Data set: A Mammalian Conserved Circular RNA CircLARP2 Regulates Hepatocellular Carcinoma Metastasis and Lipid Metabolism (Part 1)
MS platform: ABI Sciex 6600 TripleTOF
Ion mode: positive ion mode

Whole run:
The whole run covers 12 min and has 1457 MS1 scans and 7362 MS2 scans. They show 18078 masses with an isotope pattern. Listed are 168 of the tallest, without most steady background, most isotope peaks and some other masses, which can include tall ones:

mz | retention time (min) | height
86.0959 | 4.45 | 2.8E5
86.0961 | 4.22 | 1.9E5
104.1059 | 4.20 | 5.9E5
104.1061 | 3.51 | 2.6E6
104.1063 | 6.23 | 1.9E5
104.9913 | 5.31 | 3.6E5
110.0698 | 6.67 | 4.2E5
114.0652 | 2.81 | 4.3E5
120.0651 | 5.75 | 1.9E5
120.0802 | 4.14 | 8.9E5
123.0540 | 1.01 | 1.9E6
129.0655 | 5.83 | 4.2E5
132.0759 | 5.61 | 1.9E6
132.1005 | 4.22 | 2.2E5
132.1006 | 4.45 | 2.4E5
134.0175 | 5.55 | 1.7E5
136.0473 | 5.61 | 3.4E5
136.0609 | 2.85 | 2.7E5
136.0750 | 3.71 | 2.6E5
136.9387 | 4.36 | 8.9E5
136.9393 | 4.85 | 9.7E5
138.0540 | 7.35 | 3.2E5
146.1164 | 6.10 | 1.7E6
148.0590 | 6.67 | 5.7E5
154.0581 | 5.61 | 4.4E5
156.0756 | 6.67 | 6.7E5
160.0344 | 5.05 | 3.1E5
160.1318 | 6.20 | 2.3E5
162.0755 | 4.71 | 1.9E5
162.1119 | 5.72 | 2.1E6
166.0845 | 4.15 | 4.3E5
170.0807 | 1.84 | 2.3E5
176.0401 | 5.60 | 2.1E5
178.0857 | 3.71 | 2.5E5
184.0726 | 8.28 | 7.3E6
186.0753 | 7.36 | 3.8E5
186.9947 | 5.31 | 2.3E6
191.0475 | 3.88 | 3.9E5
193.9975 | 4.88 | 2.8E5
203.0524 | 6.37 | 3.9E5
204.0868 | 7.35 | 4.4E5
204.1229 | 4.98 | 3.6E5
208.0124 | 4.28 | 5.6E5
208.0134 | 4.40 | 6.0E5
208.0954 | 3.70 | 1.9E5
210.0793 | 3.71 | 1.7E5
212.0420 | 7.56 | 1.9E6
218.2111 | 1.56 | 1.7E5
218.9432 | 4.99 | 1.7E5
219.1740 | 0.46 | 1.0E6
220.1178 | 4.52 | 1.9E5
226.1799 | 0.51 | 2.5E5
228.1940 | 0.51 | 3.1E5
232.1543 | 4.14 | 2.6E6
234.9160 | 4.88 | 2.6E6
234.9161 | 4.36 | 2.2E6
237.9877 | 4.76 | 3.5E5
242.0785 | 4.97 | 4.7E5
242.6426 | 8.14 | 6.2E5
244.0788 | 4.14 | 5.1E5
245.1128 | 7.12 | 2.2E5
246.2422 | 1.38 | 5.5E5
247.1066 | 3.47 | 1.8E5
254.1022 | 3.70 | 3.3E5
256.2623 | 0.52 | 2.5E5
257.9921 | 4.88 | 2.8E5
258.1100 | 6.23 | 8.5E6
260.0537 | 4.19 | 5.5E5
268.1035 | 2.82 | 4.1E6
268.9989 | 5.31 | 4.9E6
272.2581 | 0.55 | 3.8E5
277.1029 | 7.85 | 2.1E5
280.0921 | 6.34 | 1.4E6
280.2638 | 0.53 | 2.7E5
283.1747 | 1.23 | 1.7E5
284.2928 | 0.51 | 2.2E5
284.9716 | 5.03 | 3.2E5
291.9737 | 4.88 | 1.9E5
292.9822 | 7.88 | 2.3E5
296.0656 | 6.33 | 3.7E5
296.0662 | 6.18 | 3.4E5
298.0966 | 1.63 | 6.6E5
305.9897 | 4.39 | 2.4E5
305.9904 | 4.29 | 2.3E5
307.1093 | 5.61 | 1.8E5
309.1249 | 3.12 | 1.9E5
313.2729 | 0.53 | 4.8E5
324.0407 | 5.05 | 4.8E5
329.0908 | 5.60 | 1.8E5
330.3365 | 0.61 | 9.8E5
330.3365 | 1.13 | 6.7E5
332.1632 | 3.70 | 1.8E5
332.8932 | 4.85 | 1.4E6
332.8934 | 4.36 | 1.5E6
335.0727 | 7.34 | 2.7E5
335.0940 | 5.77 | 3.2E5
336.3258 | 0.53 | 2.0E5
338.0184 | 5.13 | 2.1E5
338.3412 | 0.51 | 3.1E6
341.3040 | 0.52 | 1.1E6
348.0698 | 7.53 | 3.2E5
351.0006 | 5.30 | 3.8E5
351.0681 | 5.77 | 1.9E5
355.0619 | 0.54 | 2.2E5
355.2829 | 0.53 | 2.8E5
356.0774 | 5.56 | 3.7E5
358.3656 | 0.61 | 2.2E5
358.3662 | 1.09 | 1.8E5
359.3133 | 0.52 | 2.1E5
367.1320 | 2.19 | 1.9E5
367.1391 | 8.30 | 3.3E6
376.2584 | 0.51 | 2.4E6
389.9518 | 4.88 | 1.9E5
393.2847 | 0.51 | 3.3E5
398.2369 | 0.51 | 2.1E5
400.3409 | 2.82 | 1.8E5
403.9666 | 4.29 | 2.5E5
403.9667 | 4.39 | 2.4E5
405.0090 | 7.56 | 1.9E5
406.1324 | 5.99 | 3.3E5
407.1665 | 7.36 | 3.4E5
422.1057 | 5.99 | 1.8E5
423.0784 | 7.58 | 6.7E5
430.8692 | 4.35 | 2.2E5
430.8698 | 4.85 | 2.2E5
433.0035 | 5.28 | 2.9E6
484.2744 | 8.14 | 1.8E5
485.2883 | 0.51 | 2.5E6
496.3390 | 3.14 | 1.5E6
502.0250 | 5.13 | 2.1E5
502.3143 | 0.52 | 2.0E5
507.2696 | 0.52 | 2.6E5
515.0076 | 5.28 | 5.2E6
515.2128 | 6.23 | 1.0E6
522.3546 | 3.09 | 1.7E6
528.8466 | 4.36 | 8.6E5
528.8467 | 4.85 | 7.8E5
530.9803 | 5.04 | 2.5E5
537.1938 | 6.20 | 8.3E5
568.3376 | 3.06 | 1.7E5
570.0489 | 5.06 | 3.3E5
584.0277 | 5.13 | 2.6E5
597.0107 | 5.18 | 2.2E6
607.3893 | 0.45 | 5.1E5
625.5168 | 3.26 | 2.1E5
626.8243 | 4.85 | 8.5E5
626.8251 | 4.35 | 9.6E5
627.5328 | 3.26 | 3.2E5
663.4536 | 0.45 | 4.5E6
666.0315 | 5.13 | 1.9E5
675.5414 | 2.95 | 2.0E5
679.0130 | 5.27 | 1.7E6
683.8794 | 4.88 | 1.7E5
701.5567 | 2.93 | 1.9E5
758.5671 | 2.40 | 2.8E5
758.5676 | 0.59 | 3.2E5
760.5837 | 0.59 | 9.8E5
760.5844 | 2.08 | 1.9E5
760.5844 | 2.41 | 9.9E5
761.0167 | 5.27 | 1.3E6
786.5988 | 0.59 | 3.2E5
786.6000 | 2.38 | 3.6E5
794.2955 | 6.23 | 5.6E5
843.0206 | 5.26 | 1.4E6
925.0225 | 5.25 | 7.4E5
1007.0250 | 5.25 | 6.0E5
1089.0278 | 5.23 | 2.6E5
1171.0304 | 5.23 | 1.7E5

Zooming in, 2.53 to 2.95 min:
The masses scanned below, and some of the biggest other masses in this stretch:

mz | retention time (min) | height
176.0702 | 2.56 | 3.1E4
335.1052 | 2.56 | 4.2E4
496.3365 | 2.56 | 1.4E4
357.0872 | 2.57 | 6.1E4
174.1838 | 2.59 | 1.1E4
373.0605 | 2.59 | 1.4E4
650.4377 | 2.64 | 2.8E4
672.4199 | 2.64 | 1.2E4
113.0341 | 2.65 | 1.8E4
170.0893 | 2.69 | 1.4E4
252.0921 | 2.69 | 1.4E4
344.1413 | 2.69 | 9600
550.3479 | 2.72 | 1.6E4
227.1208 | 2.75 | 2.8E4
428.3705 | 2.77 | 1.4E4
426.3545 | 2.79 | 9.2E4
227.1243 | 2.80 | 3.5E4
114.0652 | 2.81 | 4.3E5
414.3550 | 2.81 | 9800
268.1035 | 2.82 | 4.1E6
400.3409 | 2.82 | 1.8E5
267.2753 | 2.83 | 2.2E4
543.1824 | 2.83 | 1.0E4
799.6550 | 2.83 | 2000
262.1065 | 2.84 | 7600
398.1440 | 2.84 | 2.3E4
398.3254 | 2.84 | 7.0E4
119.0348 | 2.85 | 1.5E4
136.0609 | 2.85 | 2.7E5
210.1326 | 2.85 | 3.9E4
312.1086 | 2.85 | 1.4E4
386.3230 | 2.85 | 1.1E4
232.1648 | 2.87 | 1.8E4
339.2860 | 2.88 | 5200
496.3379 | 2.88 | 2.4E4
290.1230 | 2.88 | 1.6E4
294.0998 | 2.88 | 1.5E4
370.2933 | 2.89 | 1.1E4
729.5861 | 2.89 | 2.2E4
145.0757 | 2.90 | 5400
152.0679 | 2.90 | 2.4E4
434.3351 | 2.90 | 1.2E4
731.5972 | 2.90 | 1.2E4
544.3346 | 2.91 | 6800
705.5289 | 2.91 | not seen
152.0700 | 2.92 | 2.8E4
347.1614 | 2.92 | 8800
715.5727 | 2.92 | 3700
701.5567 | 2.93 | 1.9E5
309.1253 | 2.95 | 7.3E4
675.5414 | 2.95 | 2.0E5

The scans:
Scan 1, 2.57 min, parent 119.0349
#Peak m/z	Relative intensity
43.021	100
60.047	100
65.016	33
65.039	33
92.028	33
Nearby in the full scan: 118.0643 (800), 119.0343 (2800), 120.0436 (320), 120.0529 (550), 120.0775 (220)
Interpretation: The ion is C5H3N4+. Another ion of the same compound would help confirm this. Much of the strong signal is not assigned to this ion.

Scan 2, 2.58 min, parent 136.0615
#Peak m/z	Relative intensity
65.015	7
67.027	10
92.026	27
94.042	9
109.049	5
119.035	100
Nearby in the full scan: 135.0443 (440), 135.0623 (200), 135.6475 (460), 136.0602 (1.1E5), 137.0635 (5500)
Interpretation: The ion is C5H6N5+. Confidence 1.00. Class: Imidazopyrimidines.
Peak formulas, by exact mass: m/z 92.026 C4H2N3+ loss of CH4N2; m/z 109.049 C4H5N4+ loss of HCN; m/z 119.035 C5H3N4+ loss of NH3

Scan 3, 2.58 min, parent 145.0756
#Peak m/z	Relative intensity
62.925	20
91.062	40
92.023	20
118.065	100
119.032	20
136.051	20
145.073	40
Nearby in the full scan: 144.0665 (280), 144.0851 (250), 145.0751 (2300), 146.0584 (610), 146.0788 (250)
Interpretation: The ion is C9H9N2+. This scan alone may not settle the call.

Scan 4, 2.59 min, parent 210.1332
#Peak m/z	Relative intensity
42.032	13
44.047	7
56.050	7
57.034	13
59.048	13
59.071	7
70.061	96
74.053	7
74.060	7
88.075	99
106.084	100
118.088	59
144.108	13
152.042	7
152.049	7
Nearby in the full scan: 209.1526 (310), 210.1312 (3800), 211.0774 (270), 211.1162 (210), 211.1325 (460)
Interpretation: Ion formula probably C8H20NO5+. This scan alone may not settle the call.

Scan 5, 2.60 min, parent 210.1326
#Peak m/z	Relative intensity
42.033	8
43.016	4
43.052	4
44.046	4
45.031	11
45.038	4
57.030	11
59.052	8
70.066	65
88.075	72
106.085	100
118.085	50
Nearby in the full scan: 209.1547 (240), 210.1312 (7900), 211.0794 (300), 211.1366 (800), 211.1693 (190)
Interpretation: Likely bis-tris, OCCN(CCO)C(CO)(CO)CO (C8H19NO5, [M+H]+). Confidence 0.76. Class: Organonitrogen compounds.
Peak formulas, by exact mass: m/z 42.033 C2H4N+; m/z 70.066 C4H8N+; m/z 88.075 C4H10NO+; m/z 106.085 C4H12NO2+ from *N(CCO)CCO; m/z 118.085 C5H12NO2+ loss of C3H8O3
Chance of each structure for C8H19NO5 [M+H]+: bis-tris, OCCN(CCO)C(CO)(CO)CO (76%); other (24%)

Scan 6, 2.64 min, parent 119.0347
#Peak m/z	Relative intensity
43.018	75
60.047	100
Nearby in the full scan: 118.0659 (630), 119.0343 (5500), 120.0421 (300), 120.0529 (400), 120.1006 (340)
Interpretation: Appears at about the same time as scan 2, which has this ion among its fragments, so it may be a piece broken off in the ion source. Going by this scan only: Ion formula probably C5H3N4+. Another ion of the same compound would help confirm this. Much of the strong signal is not assigned to this ion.

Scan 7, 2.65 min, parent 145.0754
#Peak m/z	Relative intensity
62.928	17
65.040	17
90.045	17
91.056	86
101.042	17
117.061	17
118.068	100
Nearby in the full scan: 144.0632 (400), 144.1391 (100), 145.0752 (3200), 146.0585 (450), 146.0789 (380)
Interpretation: The ion is C9H9N2+. This scan alone may not settle the call. Much of the strong signal is not assigned to this ion.

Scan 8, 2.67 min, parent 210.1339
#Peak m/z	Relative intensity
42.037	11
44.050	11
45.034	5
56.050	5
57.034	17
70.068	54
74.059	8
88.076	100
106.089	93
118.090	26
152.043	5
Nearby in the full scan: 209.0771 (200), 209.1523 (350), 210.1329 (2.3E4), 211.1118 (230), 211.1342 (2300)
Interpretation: Ion formula probably C8H20NO5+. This scan alone may not settle the call. Much of the strong signal is not assigned to this ion.

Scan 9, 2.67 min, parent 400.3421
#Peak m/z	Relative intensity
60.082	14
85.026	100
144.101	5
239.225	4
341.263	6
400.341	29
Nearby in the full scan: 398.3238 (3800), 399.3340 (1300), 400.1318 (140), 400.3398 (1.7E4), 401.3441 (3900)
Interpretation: The ion is C23H46NO4+. This scan alone may not settle the call. Much of the strong signal is not assigned to this ion.

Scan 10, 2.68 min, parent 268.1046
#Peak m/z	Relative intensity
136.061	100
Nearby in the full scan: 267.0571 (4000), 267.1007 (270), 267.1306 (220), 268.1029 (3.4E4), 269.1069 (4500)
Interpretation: Likely Adenosine, Nc1ncnc2c1ncn2C1OC(CO)C(O)C1O (C10H13N5O4, [M+H]+). This scan alone may not settle the call. Confidence 0.73.
Chance of each structure for C10H13N5O4 [M+H]+: Adenosine, Nc1ncnc2c1ncn2C1OC(CO)C(O)C1O (73%); other (27%)

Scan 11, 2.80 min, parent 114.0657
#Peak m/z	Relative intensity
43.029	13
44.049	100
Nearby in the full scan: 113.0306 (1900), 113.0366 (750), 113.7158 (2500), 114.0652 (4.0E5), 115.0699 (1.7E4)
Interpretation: The ion is C4H8N3O+. May be an in-source fragment. Confidence 1.00.
Peak formulas, by exact mass: m/z 44.049 C2H6N+ loss of C2H2N2O

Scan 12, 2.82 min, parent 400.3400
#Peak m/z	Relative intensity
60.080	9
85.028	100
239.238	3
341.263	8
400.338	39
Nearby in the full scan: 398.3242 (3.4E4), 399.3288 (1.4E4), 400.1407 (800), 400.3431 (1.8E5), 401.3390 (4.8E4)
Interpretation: The ion is C23H46NO4+. Confidence 1.00. Class: Fatty Acyls.
Peak formulas, by exact mass: m/z 60.080 C3H10N+; m/z 85.028 C4H5O2+; m/z 400.338 C23H46NO4+ precursor

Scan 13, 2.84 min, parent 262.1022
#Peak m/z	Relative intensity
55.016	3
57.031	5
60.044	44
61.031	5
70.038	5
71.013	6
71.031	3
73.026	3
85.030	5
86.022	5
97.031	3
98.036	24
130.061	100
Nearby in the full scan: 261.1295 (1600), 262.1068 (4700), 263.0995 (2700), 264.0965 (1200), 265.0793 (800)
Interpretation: Ion C9H16N3O6+, likely [M+H]+ of C9H15N3O6; structure open. Confidence 0.93.
Peak formulas, by exact mass: m/z 60.044 C2H6NO+; m/z 71.013 C3H3O2+; m/z 130.061 C4H8N3O2+

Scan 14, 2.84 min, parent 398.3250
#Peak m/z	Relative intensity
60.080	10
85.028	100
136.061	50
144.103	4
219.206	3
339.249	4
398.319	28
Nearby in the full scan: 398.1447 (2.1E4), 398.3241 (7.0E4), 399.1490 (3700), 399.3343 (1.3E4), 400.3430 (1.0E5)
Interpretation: CAR 16:1, C23H43NO4, [M+H]+; acylcarnitine by its class-specific fragments.
Peak formulas, by exact mass: m/z 60.080 C3H10N+; m/z 85.028 C4H5O2+; m/z 136.061 C4H10NO4+

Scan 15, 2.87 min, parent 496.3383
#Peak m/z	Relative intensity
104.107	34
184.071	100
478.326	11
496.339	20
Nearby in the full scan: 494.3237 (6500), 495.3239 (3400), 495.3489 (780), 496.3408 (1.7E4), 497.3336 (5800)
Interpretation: The ion is C24H51NO7P+.

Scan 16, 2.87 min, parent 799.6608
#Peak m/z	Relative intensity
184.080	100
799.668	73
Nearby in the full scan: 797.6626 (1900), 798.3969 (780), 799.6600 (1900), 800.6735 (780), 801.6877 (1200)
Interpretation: Ion formula probably C46H92N2O6P+. This scan alone may not settle the call.

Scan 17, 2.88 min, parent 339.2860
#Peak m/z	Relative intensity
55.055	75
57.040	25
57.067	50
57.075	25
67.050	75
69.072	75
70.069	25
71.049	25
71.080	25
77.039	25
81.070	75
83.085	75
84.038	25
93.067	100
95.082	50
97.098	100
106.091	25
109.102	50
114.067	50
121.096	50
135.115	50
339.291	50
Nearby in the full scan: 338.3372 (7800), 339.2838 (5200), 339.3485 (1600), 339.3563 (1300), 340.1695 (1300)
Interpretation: Ion formula probably C21H39O3+. This scan alone may not settle the call. Much of the strong signal is not assigned to this ion.

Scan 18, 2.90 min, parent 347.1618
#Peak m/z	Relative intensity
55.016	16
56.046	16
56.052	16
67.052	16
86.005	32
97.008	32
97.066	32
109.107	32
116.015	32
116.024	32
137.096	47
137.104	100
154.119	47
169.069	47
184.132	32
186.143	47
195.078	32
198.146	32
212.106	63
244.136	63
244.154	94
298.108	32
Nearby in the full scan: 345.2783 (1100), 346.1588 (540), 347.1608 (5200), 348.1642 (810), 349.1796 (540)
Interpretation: By mass alone: 55.016 C3H3O+. No confident formula. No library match.

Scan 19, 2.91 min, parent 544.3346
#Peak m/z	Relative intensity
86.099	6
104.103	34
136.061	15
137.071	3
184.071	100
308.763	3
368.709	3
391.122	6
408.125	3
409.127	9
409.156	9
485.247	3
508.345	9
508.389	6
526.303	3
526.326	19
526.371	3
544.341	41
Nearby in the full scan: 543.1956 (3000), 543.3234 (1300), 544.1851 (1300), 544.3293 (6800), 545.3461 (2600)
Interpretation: The ion is C28H51NO7P+. This scan alone may not settle the call.

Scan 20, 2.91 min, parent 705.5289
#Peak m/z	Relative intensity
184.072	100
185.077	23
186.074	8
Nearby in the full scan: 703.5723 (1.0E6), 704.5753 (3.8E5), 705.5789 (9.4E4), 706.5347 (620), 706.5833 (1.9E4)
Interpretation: Ion formula probably C39H75N2NaO5P+. Another ion of the same compound would help confirm this. Confidence 0.69.

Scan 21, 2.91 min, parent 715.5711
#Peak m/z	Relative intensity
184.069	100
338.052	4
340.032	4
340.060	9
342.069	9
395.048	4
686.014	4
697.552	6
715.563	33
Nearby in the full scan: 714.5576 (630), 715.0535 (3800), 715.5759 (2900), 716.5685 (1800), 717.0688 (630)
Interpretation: Ion formula probably C40H80N2O6P+. The spectrum may be mixed.

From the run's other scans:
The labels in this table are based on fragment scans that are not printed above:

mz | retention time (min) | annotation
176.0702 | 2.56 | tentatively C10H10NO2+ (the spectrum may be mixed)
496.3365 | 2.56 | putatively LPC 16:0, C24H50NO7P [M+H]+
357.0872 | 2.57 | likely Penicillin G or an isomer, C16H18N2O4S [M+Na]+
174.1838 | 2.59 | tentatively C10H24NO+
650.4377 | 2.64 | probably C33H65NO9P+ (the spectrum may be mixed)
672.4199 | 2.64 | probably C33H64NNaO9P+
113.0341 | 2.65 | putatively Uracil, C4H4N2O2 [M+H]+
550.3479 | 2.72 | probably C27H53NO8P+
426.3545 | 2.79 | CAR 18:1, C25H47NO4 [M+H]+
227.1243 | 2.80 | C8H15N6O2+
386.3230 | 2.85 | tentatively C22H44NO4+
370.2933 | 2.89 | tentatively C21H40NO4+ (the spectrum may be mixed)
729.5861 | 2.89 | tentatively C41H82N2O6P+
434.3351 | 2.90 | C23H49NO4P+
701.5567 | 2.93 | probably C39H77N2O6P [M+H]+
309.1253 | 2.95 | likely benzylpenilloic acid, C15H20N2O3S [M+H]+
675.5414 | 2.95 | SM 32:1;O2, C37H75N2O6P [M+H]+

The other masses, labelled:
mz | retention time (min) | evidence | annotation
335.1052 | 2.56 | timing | probably [M+H]+ of the molecule that gives 357.0872 (likely Penicillin G or an isomer)
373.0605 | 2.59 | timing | probably [M+K]+ of the molecule that gives 357.0872 (likely Penicillin G or an isomer)
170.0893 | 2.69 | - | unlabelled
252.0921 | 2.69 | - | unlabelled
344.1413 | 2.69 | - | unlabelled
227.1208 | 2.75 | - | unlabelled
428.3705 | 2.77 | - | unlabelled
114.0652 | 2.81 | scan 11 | C4H8N3O+
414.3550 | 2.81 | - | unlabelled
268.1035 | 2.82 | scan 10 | likely Adenosine, C10H13N5O4 [M+H]+
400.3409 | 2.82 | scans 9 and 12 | probably C23H46NO4+ (the spectrum may be mixed)
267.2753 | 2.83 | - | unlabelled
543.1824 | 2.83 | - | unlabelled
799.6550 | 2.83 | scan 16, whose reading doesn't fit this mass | unlabelled
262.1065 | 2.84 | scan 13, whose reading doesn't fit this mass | unlabelled
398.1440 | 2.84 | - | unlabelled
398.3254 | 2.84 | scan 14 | CAR 16:1, C23H43NO4 [M+H]+
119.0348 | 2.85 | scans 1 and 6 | probably C5H3N4+ (the spectrum may be mixed)
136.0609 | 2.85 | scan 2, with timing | C5H6N5+, probably an in-source fragment of the molecule that gives 268.1035 (likely Adenosine)
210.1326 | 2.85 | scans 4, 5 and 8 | likely bis-tris, C8H19NO5 [M+H]+, usually a lab contaminant
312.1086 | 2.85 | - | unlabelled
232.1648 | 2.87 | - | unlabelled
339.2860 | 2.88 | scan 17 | tentatively C21H39O3+ (the spectrum may be mixed)
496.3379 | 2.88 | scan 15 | probably C24H51NO7P+
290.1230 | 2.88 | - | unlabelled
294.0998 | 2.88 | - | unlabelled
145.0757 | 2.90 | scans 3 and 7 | probably C9H9N2+
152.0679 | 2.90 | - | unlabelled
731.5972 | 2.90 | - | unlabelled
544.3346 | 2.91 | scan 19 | probably C28H51NO7P+
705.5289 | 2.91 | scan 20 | tentatively C39H75N2NaO5P+ (not in the survey scan, so doubtful)
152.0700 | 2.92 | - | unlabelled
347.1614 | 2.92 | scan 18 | unlabelled
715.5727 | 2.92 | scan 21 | tentatively C40H80N2O6P+ (the spectrum may be mixed)

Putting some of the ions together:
- At 2.57 min, 3 masses probably come from one molecule, likely Penicillin G or an isomer (C16H18N2O4S): 357.0872 [M+Na]+, 335.1052 [M+H]+ and 373.0605 [M+K]+.
- At 2.82 min, 2 masses probably come from one molecule, likely Adenosine (C10H13N5O4): 268.1035 [M+H]+ and 136.0609 fragment.